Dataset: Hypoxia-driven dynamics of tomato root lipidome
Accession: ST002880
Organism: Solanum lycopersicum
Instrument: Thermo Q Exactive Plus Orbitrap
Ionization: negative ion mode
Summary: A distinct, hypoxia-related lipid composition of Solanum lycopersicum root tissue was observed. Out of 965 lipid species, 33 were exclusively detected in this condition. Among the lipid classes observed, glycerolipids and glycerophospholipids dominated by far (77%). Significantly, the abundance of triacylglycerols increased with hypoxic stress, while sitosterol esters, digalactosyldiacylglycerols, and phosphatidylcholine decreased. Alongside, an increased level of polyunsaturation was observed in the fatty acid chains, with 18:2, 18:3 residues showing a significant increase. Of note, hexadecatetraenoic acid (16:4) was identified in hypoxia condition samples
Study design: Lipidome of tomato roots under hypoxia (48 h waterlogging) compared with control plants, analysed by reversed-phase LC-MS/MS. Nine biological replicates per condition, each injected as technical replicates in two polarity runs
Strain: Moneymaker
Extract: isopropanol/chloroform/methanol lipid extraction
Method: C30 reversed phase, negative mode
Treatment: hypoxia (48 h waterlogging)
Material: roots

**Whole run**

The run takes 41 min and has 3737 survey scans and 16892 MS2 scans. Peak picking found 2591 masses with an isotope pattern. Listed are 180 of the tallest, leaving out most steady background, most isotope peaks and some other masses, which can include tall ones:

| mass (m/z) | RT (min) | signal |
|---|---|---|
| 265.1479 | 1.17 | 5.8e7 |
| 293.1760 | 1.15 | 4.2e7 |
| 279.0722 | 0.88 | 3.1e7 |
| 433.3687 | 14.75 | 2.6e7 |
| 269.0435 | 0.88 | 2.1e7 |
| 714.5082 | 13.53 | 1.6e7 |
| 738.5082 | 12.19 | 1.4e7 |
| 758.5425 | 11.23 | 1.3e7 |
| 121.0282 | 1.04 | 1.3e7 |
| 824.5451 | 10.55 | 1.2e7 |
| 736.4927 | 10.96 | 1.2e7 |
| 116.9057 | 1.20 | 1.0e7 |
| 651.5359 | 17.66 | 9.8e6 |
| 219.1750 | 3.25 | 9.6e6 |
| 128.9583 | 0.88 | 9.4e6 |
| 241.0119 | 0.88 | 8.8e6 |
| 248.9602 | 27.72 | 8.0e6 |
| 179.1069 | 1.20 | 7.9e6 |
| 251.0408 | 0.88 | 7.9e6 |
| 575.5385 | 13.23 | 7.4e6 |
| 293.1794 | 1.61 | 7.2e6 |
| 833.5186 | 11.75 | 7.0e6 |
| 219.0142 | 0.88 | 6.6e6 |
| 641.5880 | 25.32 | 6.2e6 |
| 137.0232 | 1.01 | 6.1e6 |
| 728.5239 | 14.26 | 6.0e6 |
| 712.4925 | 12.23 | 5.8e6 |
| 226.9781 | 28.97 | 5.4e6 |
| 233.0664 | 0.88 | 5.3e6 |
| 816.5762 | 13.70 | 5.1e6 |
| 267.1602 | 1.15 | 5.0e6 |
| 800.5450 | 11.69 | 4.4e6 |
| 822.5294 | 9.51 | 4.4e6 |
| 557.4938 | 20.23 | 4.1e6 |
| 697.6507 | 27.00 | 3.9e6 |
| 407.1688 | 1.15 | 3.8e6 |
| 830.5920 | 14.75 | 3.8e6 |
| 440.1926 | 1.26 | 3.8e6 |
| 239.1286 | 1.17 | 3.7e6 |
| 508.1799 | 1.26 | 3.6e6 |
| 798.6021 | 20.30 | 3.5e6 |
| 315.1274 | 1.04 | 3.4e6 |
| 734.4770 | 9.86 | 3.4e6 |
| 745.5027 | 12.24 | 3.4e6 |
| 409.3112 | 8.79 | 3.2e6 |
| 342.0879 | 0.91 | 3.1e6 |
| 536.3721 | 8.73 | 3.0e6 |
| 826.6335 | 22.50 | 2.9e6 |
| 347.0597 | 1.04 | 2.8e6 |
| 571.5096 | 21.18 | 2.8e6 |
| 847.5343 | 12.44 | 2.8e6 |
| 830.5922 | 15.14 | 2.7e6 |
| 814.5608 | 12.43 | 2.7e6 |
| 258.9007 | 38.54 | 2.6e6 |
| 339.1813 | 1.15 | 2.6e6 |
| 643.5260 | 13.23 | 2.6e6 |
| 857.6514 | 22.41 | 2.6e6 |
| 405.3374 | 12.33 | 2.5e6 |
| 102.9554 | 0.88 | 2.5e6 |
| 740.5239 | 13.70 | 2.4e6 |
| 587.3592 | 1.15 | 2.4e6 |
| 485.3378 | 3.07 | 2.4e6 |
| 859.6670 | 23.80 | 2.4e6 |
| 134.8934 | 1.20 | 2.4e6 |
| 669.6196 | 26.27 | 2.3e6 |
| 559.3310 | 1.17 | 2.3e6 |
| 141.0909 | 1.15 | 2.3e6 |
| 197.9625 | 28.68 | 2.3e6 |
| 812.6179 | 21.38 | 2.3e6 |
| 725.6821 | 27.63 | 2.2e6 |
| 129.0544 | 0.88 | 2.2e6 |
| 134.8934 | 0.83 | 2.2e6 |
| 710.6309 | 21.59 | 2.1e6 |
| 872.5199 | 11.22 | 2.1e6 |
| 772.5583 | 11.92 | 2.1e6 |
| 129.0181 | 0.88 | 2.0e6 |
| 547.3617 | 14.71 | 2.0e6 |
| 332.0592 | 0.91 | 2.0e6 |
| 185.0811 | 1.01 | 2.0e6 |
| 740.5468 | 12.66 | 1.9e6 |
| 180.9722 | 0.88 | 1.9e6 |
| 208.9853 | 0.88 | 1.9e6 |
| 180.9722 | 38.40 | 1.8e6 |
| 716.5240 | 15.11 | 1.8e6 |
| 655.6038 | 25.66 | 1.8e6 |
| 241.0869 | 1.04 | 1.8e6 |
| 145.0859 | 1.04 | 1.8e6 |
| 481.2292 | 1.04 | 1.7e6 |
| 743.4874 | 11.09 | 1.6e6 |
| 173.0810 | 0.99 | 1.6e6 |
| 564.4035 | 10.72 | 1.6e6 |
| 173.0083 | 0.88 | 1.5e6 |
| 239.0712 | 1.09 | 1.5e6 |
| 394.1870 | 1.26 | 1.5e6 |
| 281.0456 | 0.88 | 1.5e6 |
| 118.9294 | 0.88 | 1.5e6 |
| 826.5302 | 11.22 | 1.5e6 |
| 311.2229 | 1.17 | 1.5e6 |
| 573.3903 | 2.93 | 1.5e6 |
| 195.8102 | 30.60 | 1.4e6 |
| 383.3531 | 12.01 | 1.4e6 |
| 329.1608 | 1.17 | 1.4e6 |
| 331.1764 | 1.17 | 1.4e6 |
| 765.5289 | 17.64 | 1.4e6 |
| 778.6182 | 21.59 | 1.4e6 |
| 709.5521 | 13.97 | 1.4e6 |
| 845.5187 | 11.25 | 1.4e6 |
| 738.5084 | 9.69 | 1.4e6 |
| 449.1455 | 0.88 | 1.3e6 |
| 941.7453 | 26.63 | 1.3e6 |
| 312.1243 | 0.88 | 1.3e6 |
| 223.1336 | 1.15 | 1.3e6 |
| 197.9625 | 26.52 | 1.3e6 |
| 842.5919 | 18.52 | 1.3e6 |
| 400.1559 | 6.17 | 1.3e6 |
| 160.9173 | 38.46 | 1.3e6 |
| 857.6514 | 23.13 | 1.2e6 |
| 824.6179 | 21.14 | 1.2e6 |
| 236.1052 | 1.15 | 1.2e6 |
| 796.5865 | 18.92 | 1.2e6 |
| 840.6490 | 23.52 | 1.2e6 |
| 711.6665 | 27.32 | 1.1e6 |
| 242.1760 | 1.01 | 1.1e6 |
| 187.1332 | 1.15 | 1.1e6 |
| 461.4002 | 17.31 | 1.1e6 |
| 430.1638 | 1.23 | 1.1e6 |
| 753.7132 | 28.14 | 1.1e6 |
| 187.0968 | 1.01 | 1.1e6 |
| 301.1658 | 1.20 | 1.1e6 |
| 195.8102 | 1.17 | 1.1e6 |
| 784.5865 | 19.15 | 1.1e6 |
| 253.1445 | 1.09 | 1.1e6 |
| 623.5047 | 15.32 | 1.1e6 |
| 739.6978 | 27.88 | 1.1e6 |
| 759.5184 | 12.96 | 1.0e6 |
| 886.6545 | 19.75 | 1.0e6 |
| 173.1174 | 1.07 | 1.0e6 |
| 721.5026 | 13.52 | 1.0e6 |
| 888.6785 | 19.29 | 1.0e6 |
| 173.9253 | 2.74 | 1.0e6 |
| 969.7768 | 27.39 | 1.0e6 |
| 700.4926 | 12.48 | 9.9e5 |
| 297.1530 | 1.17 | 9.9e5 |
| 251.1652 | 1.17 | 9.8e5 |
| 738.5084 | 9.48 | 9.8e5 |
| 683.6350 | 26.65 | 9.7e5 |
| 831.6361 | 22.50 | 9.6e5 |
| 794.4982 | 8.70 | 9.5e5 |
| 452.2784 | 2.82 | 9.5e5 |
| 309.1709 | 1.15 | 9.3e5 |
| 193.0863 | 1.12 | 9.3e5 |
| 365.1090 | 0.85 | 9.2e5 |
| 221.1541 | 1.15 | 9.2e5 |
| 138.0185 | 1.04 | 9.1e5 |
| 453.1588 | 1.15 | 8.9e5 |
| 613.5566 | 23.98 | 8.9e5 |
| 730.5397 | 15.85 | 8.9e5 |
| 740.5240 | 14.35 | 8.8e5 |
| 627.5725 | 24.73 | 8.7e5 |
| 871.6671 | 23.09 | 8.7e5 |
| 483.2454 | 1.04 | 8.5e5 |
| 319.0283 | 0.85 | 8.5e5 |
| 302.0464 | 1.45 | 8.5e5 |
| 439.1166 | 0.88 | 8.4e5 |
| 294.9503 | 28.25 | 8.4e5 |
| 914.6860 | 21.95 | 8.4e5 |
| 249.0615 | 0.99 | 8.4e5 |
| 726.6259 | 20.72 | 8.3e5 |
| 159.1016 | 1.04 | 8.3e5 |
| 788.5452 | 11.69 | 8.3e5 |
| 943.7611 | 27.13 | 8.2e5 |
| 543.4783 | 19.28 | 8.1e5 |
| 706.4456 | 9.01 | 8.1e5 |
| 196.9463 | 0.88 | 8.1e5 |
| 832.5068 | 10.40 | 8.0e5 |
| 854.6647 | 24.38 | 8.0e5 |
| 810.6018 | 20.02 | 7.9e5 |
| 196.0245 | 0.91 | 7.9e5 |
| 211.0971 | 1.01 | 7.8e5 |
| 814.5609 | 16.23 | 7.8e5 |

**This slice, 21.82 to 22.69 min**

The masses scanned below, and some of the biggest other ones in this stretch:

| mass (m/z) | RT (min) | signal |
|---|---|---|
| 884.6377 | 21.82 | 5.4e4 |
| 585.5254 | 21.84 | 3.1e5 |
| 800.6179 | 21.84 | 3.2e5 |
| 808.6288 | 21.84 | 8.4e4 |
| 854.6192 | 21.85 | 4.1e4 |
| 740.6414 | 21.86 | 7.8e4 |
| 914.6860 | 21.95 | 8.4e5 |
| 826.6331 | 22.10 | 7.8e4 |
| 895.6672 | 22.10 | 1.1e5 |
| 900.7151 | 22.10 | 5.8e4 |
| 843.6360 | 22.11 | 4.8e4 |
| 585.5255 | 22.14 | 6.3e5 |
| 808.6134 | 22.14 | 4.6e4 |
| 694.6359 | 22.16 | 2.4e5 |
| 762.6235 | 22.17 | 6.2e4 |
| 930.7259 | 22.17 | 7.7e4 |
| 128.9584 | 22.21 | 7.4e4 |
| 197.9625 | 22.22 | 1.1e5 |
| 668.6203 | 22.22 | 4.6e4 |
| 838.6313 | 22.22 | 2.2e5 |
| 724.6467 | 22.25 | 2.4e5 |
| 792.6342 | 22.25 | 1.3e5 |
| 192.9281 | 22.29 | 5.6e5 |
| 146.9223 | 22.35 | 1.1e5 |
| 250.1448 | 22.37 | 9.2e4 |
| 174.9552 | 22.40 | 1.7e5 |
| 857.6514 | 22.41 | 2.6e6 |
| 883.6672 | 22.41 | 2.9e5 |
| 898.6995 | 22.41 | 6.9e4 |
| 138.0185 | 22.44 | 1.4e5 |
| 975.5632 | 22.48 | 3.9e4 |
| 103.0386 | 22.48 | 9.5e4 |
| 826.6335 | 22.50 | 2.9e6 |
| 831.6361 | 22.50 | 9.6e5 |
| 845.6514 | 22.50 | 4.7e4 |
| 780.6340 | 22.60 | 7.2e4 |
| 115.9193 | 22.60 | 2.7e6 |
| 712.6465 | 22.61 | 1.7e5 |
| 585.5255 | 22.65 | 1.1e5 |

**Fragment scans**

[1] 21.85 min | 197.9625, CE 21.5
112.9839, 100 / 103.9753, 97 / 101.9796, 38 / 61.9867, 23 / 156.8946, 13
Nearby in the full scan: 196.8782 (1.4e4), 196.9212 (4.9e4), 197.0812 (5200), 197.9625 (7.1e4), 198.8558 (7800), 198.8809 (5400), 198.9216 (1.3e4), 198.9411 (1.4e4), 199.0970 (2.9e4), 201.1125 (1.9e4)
Reads as inorganic or metal-containing ion. Estimated probability 0.80.

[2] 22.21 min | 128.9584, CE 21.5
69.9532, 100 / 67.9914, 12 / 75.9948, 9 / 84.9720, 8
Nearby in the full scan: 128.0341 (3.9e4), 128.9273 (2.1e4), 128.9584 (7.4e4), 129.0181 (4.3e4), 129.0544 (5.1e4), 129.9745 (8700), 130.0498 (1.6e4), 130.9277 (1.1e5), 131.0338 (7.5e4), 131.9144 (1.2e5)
Reads as inorganic or metal-containing ion. Estimated probability 0.65. The spectrum may be mixed.

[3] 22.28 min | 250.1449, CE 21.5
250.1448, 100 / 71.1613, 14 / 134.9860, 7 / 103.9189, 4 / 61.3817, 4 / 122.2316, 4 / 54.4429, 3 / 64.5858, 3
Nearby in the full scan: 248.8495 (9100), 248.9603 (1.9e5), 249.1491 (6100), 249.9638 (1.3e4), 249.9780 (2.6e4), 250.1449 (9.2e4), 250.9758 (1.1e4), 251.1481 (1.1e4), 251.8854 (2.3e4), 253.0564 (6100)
Reads as inorganic or metal-containing ion. A better scan would help confirm this. Estimated probability 0.78.

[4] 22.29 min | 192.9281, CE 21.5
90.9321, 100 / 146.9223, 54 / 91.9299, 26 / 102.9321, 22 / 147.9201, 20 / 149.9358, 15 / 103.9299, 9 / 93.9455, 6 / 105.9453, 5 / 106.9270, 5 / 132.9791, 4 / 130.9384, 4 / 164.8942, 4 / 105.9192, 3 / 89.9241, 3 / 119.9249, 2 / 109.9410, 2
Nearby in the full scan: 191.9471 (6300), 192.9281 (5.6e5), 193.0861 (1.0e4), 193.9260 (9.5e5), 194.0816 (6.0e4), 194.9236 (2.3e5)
Reads as inorganic or metal-containing ion. Estimated probability 0.80.

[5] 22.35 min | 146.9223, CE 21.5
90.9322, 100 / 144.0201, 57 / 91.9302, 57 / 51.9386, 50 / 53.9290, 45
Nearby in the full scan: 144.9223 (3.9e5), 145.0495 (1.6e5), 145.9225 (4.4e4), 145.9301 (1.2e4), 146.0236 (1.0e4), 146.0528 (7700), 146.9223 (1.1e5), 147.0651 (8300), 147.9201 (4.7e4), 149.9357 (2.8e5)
Reads as inorganic or metal-containing ion. Estimated probability 0.65.

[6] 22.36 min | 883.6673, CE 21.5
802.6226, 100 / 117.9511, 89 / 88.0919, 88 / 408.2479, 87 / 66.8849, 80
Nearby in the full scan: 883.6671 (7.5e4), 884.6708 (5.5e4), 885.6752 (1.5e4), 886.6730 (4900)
Best ion formula, uncertain: C54H91O9-. A better scan would help confirm this. Much of the strong signal is not assigned to this ion.

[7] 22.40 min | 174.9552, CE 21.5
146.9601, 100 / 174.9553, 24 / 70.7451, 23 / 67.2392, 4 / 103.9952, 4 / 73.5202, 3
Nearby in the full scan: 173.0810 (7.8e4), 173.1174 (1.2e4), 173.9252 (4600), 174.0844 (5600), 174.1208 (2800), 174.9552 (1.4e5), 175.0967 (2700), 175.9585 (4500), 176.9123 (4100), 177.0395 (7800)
Reads as inorganic or metal-containing ion. A better scan would help confirm this. Estimated probability 0.78.

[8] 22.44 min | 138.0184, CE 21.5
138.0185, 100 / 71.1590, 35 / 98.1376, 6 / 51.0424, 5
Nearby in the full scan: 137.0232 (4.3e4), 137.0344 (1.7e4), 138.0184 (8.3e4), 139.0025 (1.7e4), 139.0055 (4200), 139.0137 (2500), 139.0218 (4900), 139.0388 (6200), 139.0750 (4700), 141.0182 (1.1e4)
Reads as inorganic or metal-containing ion. A better scan would help confirm this. Estimated probability 0.78.

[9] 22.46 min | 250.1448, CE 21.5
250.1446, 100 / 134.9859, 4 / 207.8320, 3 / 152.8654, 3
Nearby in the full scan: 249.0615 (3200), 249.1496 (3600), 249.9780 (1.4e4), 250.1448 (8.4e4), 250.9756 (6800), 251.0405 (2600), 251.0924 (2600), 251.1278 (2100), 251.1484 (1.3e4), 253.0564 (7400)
Reads as inorganic or metal-containing ion. A better scan would help confirm this. Estimated probability 0.78.

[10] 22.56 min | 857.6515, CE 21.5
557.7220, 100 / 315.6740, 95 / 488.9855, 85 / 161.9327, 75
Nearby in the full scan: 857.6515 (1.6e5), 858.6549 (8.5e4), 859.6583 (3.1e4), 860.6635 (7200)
Best ion formula, uncertain: C52H89O9-. A better scan would help confirm this. Much of the strong signal is not assigned to this ion.

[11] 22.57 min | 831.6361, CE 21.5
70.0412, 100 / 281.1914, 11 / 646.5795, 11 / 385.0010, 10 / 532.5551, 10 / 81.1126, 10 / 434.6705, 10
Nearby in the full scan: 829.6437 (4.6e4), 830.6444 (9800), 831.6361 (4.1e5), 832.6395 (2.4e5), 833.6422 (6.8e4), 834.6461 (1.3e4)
Best ion formula, uncertain: C50H87O9-. A better scan would help confirm this.

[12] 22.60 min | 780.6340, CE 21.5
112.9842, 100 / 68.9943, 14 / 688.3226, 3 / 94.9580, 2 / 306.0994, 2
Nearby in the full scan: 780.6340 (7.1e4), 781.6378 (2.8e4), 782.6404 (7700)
Best ion formula, uncertain: C44H87NNaO8-. Another ion of the same compound would help confirm this.

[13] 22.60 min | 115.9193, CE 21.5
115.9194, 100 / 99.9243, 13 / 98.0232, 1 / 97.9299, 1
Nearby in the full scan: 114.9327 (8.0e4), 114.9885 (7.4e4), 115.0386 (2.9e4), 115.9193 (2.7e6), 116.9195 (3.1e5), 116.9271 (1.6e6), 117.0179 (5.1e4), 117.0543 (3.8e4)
Reads as inorganic or metal-containing ion. Estimated probability 0.80.

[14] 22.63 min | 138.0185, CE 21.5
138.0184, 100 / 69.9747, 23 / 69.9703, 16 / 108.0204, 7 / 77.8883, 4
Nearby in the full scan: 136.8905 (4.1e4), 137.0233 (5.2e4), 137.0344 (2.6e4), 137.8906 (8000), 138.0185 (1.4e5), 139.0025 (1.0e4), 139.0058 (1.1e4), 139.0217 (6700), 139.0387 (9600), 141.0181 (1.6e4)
Reads as inorganic or metal-containing ion. A better scan would help confirm this. Estimated probability 0.78.

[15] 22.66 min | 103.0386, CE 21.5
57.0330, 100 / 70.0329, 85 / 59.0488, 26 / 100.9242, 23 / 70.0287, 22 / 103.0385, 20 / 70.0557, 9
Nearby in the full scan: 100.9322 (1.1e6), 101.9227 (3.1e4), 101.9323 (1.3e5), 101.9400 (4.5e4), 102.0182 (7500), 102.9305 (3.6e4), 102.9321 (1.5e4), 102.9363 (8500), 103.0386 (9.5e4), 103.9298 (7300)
Mass differences fit CO2 to 59.0488, CH2O2 to 57.0330.

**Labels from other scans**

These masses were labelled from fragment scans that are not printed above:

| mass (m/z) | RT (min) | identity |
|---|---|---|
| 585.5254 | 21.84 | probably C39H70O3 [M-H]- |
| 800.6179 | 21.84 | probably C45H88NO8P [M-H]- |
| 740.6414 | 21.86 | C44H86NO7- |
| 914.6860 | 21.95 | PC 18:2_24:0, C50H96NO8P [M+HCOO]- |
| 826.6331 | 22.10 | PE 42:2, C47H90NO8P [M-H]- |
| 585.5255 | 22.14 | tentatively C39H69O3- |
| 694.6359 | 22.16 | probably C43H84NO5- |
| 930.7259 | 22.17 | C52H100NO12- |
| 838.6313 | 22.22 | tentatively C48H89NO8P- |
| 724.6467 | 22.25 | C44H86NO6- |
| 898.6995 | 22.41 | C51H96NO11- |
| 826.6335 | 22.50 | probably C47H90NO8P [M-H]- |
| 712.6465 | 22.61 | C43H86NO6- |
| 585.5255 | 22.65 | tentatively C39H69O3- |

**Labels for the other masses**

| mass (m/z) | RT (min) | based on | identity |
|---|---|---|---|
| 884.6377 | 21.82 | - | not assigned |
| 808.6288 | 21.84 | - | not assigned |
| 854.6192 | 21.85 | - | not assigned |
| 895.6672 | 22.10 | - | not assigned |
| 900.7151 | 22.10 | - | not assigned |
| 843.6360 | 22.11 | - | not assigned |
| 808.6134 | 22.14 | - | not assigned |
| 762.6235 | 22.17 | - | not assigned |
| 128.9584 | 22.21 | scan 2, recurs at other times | probably an inorganic or metal-containing ion (perhaps background, or a peak's tail) |
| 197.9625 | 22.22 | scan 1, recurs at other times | probably an inorganic or metal-containing ion (perhaps background, or a peak's tail) |
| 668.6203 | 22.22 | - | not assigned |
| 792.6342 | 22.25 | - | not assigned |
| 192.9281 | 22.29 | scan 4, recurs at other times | probably an inorganic or metal-containing ion (perhaps background, or a peak's tail) |
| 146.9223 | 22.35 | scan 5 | probably an inorganic or metal-containing ion |
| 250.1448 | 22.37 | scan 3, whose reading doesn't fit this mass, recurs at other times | not assigned (perhaps background, or a peak's tail) |
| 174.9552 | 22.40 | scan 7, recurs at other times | probably an inorganic or metal-containing ion (perhaps background, or a peak's tail) |
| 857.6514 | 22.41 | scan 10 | tentatively C52H89O9- (the spectrum may be mixed) |
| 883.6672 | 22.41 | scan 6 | tentatively C54H91O9- (the spectrum may be mixed) |
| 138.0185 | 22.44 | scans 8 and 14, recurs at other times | probably an inorganic or metal-containing ion (perhaps background, or a peak's tail) |
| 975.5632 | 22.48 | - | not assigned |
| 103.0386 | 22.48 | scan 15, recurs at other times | not assigned (perhaps background, or a peak's tail) |
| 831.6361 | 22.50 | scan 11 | tentatively C50H87O9- |
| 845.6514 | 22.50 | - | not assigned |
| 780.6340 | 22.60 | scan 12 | tentatively C44H87NNaO8- |
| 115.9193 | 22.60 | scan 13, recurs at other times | probably an inorganic or metal-containing ion (perhaps background, or a peak's tail) |